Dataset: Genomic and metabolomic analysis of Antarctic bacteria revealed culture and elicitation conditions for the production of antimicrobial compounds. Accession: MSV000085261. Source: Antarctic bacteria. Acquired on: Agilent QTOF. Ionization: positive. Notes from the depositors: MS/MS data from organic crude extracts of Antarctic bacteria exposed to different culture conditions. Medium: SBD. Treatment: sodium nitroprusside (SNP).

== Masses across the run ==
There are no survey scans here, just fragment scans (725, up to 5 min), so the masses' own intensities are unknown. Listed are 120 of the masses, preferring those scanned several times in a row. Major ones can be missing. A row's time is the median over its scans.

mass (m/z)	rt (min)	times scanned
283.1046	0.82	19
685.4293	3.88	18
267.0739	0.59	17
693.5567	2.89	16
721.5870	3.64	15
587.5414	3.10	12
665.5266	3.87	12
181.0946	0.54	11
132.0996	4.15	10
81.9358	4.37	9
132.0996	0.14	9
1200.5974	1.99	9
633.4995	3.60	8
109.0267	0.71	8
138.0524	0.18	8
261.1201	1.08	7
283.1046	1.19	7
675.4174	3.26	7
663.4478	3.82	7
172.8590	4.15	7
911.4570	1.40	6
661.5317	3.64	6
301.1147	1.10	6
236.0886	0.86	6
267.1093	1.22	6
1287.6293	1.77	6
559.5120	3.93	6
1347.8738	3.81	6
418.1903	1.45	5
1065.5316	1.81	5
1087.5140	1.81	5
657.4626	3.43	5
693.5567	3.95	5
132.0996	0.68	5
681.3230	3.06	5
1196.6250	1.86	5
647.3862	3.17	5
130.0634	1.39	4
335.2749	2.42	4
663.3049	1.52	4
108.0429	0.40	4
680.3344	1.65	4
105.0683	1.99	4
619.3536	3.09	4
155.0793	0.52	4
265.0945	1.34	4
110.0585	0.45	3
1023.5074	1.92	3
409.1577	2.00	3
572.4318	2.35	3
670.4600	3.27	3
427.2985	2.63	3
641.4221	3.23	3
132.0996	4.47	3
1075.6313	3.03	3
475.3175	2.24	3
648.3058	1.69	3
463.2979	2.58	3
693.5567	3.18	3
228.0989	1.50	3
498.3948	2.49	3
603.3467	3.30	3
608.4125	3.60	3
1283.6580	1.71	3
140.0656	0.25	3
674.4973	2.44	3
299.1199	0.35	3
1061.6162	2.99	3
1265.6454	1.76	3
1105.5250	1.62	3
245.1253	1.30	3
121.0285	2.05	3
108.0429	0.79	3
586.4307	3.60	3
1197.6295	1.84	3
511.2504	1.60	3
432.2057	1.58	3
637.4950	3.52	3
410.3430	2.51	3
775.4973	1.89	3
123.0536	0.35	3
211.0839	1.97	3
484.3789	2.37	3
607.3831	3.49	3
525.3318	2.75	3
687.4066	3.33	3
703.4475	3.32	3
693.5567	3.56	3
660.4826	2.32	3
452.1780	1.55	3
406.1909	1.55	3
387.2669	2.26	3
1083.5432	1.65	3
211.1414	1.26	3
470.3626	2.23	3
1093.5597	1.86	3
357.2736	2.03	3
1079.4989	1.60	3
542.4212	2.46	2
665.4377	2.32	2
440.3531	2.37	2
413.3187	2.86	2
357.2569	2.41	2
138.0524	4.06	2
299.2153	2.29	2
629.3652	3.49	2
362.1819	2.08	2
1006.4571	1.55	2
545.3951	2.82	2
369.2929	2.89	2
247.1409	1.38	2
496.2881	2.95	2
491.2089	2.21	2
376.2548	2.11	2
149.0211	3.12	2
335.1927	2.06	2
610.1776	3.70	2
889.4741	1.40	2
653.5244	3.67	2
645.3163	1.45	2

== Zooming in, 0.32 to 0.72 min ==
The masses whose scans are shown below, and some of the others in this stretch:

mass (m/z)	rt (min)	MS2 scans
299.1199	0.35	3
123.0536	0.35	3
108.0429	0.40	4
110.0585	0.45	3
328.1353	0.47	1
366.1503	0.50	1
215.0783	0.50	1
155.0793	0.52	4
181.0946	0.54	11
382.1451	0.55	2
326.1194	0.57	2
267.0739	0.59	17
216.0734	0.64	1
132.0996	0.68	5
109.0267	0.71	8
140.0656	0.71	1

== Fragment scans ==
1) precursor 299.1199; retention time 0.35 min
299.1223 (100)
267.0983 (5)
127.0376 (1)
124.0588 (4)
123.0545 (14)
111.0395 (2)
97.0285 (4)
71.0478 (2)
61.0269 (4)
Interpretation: C13H19N2O6+; most likely C13H19N2O6 as [M]+. No structure assigned. (p = 0.72). Likely class: Organooxygen compounds.
Ranked candidates for C13H19N2O6 [M]+: COC1OC(C[n+]2cccc(C(N)=O)c2)C(O)C(O)C1O (in silico) 16%; COC1OC(CO)C(O)C(O)C1[n+]1cccc(C(N)=O)c1 (in silico) 4%; other 80%
Peak formulas, by exact mass: 61.0269 C2H5O2+; 71.0478 C4H7O+; 97.0285 C5H5O2+; 123.0545 C6H7N2O+; 127.0376 C6H7O3+; 267.0983 C12H15N2O5+ (CH4O lost); 299.1223 precursor

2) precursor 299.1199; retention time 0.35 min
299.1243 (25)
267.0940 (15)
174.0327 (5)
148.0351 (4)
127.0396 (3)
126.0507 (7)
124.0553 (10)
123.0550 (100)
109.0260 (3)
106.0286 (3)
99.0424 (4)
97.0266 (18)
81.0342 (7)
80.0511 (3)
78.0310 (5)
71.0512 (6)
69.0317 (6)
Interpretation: C13H19N2O6+; most likely C13H19N2O6 as [M]+. No structure assigned. (p = 0.73).
Ranked candidates for C13H19N2O6 [M]+: COC1OC(C[n+]2cccc(C(N)=O)c2)C(O)C(O)C1O (in silico) 16%; COC1OC(CO)C(O)C(O)C1[n+]1cccc(C(N)=O)c1 (in silico) 4%; other 80%
Peak formulas, by exact mass: 69.0317 C4H5O+; 81.0342 C5H5O+; 97.0266 C5H5O2+; 123.0550 C6H7N2O+; 267.0940 C12H15N2O5+ (CH4O lost); 299.1243 precursor

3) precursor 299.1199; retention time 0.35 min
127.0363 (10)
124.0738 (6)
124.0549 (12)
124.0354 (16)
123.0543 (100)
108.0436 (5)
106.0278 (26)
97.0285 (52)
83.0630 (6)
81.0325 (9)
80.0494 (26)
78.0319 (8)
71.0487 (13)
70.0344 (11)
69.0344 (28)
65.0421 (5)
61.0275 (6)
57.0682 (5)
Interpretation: Ion formula C13H19N2O6+; adduct and structure open. (p = 0.97). Likely class: Organooxygen compounds. This scan alone may not settle the call.
Ranked candidates for C13H19N2O6 [M]+: COC1OC(C[n+]2cccc(C(N)=O)c2)C(O)C(O)C1O (in silico) 14%; COC1OC(CO)C(O)C(O)C1[n+]1cccc(C(N)=O)c1 (in silico) 4%; other 82%
Peak formulas, by exact mass: 57.0682 C4H9+; 61.0275 C2H5O2+; 69.0344 C4H5O+; 71.0487 C4H7O+; 78.0319 C5H4N+; 80.0494 C5H6N+; 81.0325 C5H5O+; 97.0285 C5H5O2+; 106.0278 C6H4NO+; 108.0436 C6H6NO+; 123.0543 C6H7N2O+; 124.0738 C7H10NO+

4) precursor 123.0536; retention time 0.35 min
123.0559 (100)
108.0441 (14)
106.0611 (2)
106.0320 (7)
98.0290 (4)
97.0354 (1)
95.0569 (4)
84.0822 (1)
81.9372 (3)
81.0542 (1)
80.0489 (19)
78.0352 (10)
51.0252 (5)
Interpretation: Tentative composition C6H7N2O+.

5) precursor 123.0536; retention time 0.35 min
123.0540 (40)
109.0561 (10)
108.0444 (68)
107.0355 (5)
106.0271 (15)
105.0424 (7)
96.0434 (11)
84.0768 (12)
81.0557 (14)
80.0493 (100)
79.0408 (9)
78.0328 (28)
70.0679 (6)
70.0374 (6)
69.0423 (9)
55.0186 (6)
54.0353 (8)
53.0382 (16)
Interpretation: Formula C6H6N2O, ion [M+H]+. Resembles Nicotinamide (NC(=O)c1cccnc1) but not peak for peak; possibly an isomer.
Peak formulas, by exact mass: 53.0382 C4H5+ (C2H2N2O lost); 78.0328 C5H4N+ (CH3NO lost); 80.0493 C5H6N+ (HNCO lost); 96.0434 C5H6NO+ (HCN lost); 106.0271 C6H4NO+ (NH3 lost); 123.0540 precursor

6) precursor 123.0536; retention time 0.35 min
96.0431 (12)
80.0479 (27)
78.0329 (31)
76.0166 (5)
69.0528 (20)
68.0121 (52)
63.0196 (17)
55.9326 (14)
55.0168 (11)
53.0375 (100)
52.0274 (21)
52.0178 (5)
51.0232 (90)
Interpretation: Formula C6H6N2O, ion [M+H]+. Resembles Nicotinamide (NC(=O)c1cccnc1) but not peak for peak; possibly an isomer. Class: Organoheterocyclic compounds / Pyridines and derivatives.
Peak formulas, by exact mass: 51.0232 C4H3+ (C2H4N2O lost); 52.0178 C3H2N+ (C3H5NO lost); 53.0375 C4H5+ (C2H2N2O lost); 78.0329 C5H4N+ (CH3NO lost); 80.0479 C5H6N+ (HNCO lost); 96.0431 C5H6NO+ (HCN lost)

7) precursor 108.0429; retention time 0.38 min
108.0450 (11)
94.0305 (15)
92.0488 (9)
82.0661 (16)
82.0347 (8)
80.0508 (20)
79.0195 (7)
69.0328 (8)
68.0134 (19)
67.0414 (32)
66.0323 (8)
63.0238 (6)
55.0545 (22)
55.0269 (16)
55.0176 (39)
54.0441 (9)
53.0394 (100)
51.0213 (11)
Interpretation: Ion formula C6H6NO+; adduct and structure open. This scan alone may not settle the call. (p = 0.98).
Peak formulas, by exact mass: 51.0213 C4H3+ (C2H3NO lost); 53.0394 C4H5+ (C2HNO lost); 55.0176 C3H3O+ (C3H3N lost); 63.0238 C5H3+ (CH3NO lost); 66.0323 C4H4N+ (C2H2O lost); 68.0134 C3H2NO+ (C3H4 lost); 69.0328 C4H5O+ (C2HN lost); 80.0508 C5H6N+ (CO lost); 108.0450 precursor

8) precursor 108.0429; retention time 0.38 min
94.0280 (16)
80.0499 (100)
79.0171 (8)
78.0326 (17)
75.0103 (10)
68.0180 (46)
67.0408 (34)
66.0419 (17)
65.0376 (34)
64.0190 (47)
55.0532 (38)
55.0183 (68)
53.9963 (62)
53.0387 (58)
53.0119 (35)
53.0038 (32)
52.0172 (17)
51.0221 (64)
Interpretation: Ion formula C6H6NO+; adduct and structure open. This scan alone may not settle the call. (p = 0.98).
Peak formulas, by exact mass: 51.0221 C4H3+ (C2H3NO lost); 52.0172 C3H2N+ (C3H4O lost); 53.0387 C4H5+ (C2HNO lost); 53.9963 C2NO+ (C4H6 lost); 55.0183 C3H3O+ (C3H3N lost); 64.0190 C4H2N+ (C2H4O lost); 65.0376 C5H5+ (HNCO lost); 78.0326 C5H4N+ (CH2O lost); 79.0171 C5H3O+ (CH3N lost); 80.0499 C5H6N+ (CO lost); 94.0280 C5H4NO+ (CH2 lost)

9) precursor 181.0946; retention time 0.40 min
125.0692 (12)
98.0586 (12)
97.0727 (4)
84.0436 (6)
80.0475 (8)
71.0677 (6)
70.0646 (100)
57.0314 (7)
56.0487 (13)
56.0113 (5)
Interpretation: Tentative composition C9H13N2O2+. (p = 0.66).
Peak formulas, by exact mass: 56.0113 C2H2NO+; 56.0487 C3H6N+; 70.0646 C4H8N+; 84.0436 C4H6NO+ (C5H7NO lost); 98.0586 C5H8NO+ (C4H5NO lost); 125.0692 C6H9N2O+ (C3H4O lost)

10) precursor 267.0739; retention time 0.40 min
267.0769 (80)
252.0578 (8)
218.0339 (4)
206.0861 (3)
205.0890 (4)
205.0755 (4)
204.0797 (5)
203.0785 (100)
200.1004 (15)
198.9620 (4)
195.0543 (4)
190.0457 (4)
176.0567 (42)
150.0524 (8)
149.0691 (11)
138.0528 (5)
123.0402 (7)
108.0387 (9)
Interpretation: Tentative composition C10H16N2NaO3S+. This scan alone may not settle the call. (p = 0.65).
Ranked candidates for C10H16N2O3S [M+Na]+: Cyclo(L-Pro-OMet), C[S+]([O-])CCC1NC(=O)C2CCCN2C1=O 26%; other 74%
Peak formulas, by exact mass: 123.0402 C5H8NaO2+; 138.0528 C5H9NNaO2+; 150.0524 C6H9NNaO2+; 195.0543 C7H12N2NaOS+ (C3H4O2 lost); 203.0785 C9H12N2NaO2+ (CH4OS lost); 205.0755 C9H14N2NaS+ (CH2O3 lost); 267.0769 precursor

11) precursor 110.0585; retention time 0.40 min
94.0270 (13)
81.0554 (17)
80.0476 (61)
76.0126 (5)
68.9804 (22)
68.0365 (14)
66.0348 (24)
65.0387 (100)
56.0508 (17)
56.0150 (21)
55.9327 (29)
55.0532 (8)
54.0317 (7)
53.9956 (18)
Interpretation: C6H8NO+; most likely C6H7NO as [M+H]+. No structure assigned. (p = 0.93). Likely class: Pyridines and derivatives. This scan alone may not settle the call.
Ranked candidates for C6H7NO [M+H]+: 6-Methyl-3-hydroxypyridine, Cc1ccc(O)cn1 32%; other 68%
Peak formulas, by exact mass: 55.0532 C4H7+ (C2HNO lost); 56.0508 C3H6N+ (C3H2O lost); 65.0387 C5H5+ (CH3NO lost); 66.0348 C4H4N+ (C2H4O lost); 80.0476 C5H6N+ (CH2O lost); 94.0270 C5H4NO+ (CH4 lost)

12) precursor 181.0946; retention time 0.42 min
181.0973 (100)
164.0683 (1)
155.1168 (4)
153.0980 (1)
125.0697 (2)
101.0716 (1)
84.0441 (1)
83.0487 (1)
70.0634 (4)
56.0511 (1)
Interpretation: Tentative composition C9H13N2O2+. This scan alone may not settle the call. (p = 0.51).
Peak formulas, by exact mass: 70.0634 C4H8N+; 83.0487 C5H7O+ (C4H6N2O lost); 84.0441 C4H6NO+ (C5H7NO lost); 101.0716 C4H9N2O+ (C5H4O lost); 125.0697 C6H9N2O+ (C3H4O lost); 181.0973 precursor

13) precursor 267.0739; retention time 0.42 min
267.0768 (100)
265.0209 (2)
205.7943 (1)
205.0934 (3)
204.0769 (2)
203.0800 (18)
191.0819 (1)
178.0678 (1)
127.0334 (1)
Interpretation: Tentative composition C10H16N2NaO3S+. This scan alone may not settle the call. (p = 0.62).
Ranked candidates for C10H16N2O3S [M+Na]+: Cyclo(L-Pro-OMet), C[S+]([O-])CCC1NC(=O)C2CCCN2C1=O 22%; other 78%
Peak formulas, by exact mass: 127.0334 C5H7N2S+; 178.0678 C10H12NS+; 191.0819 C10H11N2O2+; 205.0934 C9H14N2NaO2+ (CH2OS lost); 267.0768 precursor

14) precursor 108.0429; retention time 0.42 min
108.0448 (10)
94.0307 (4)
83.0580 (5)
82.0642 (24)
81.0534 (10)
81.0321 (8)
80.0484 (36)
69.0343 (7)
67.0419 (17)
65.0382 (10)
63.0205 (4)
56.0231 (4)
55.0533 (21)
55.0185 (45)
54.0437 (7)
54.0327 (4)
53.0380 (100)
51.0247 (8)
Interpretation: Ion formula C6H6NO+; adduct and structure open. (p = 1.00).
Peak formulas, by exact mass: 53.0380 C4H5+ (C2HNO lost); 55.0185 C3H3O+ (C3H3N lost); 65.0382 C5H5+ (HNCO lost); 69.0343 C4H5O+ (C2HN lost); 80.0484 C5H6N+ (CO lost); 81.0321 C5H5O+ (HCN lost); 108.0448 precursor

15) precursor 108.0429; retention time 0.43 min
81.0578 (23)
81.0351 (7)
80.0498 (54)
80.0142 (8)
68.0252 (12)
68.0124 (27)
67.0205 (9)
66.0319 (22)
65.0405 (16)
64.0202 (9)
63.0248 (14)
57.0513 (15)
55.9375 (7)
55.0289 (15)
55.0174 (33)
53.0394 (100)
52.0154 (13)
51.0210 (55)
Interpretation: Ion formula C6H6NO+; adduct and structure open. This scan alone may not settle the call. (p = 0.98).
Peak formulas, by exact mass: 53.0394 C4H5+ (C2HNO lost); 55.0174 C3H3O+ (C3H3N lost); 68.0124 C3H2NO+ (C3H4 lost); 80.0142 C4H2NO+ (C2H4 lost); 80.0498 C5H6N+ (CO lost)

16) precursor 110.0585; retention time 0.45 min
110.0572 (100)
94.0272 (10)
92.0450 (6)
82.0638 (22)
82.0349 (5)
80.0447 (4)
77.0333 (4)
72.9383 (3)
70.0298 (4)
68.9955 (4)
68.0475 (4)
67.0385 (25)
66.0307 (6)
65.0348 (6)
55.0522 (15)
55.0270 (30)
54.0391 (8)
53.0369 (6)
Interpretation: Mass differences fit CO to 82.0638, C2H2O to 68.0475. No confident formula. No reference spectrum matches.

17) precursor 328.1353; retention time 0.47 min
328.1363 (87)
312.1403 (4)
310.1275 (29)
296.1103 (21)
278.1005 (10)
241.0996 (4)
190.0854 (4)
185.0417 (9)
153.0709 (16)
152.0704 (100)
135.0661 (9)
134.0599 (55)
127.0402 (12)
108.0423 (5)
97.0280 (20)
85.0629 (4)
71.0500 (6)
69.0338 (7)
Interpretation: Ion formula C15H22NO7+; adduct and structure open. (p = 1.00).
Peak formulas, by exact mass: 69.0338 C4H5O+; 71.0500 C4H7O+; 85.0629 C5H9O+; 97.0280 C5H5O2+; 134.0599 C8H8NO+; 152.0704 C8H10NO2+; 278.1005 C14H16NO5+; 296.1103 C14H18NO6+ (CH4O lost); 310.1275 C15H20NO6+ (H2O lost); 328.1363 precursor

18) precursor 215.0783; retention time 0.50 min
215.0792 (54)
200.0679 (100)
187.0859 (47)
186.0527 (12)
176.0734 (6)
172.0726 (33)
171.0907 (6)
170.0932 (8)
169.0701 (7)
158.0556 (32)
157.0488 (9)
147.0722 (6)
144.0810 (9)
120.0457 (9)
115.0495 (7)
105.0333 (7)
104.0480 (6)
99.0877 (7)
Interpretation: Tentative composition C12H11N2O2+. This scan alone may not settle the call. Much of the strong signal is not assigned to this ion.

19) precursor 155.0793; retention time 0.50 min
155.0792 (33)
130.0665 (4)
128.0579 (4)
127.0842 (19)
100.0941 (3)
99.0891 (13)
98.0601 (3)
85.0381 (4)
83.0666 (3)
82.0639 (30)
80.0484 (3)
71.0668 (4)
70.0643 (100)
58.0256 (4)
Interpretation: [M+H]+ of C7H10N2O2; probably Cyclo-prolylglycine, O=C1NCC(=O)N2CCCC12 or a near isomer. (p = 0.89). Likely class: Carboxylic acids and derivatives.
Peak formulas, by exact mass: 70.0643 C4H8N+ (C3H3NO2 lost); 82.0639 C5H8N+ (C2H3NO2 lost); 85.0381 C3H5N2O+ (C4H6O lost); 155.0792 precursor

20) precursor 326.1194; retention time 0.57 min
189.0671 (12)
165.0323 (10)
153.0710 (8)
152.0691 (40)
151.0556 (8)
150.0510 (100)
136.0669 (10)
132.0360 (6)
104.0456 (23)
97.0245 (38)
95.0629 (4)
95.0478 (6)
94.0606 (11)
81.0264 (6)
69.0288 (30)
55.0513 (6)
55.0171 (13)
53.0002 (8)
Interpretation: Tentative composition C15H20NO7+. This scan alone may not settle the call. (p = 0.87).
Peak formulas, by exact mass: 55.0171 C3H3O+; 95.0478 C6H7O+; 152.0691 C8H10NO2+

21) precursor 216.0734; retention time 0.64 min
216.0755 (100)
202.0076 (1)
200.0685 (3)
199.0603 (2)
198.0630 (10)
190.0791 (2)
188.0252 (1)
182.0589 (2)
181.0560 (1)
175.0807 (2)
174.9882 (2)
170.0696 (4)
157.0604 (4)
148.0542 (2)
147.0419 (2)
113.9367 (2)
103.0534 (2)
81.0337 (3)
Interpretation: Tentative composition C9H11N3NaO2+.

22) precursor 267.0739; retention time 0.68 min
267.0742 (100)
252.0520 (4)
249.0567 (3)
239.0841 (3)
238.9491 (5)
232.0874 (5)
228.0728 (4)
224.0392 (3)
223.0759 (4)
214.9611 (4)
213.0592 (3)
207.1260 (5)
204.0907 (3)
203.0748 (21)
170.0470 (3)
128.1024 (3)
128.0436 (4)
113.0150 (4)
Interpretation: Tentative composition C10H16N2NaO3S+. This scan alone may not settle the call. (p = 0.58).
Ranked candidates for C10H16N2O3S [M+Na]+: Cyclo(L-Pro-OMet), C[S+]([O-])CCC1NC(=O)C2CCCN2C1=O 22%; other 78%
Peak formulas, by exact mass: 203.0748 C9H15O3S+ (CHN2Na lost); 213.0592 C10H13O3S+ (H3N2Na lost); 239.0841 C9H16N2NaO2S+ (CO lost); 267.0742 precursor

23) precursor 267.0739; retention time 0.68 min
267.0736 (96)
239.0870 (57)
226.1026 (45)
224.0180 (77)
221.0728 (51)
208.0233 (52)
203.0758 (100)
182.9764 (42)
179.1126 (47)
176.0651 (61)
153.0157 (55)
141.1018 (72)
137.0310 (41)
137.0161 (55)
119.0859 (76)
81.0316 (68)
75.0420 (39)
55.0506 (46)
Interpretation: Tentative composition C10H16N2NaO3S+. This scan alone may not settle the call.

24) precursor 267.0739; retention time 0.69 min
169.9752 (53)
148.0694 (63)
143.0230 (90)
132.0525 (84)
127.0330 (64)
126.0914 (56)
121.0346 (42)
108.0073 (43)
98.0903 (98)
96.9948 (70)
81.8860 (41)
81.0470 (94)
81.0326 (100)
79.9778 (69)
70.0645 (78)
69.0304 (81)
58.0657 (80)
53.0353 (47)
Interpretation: Tentative composition C10H16N2NaO3S+. This scan alone may not settle the call. (p = 0.58).
Ranked candidates for C10H16N2O3S [M+Na]+: Cyclo(L-Pro-OMet), C[S+]([O-])CCC1NC(=O)C2CCCN2C1=O 22%; other 78%
Peak formulas, by exact mass: 58.0657 C3H8N+; 69.0304 C2H6NaO+; 70.0645 C4H8N+; 81.0326 C5H5O+; 96.9948 CH5O3S+; 126.0914 C7H12NO+; 127.0330 C5H7N2S+

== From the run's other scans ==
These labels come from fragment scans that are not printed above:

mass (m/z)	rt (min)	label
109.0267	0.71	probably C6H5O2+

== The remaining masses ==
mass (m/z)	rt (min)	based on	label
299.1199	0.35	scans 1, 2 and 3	probably C13H19N2O6 [M]+
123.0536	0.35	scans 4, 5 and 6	tentatively Nicotinamide or an isomer, C6H6N2O [M+H]+
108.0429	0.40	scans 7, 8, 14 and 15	probably C6H6NO+
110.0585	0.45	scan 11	probably C6H7NO [M+H]+
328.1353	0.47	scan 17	C15H22NO7+
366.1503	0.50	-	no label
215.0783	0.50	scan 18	tentatively C12H11N2O2+ (the spectrum may be mixed)
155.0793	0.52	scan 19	likely Cyclo-prolylglycine or an isomer, C7H10N2O2 [M+H]+
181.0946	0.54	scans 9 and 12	tentatively C9H13N2O2+
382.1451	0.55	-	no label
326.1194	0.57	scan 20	tentatively C15H20NO7+
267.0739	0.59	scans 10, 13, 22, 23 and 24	tentatively C10H16N2NaO3S+
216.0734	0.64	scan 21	tentatively C9H11N3NaO2+
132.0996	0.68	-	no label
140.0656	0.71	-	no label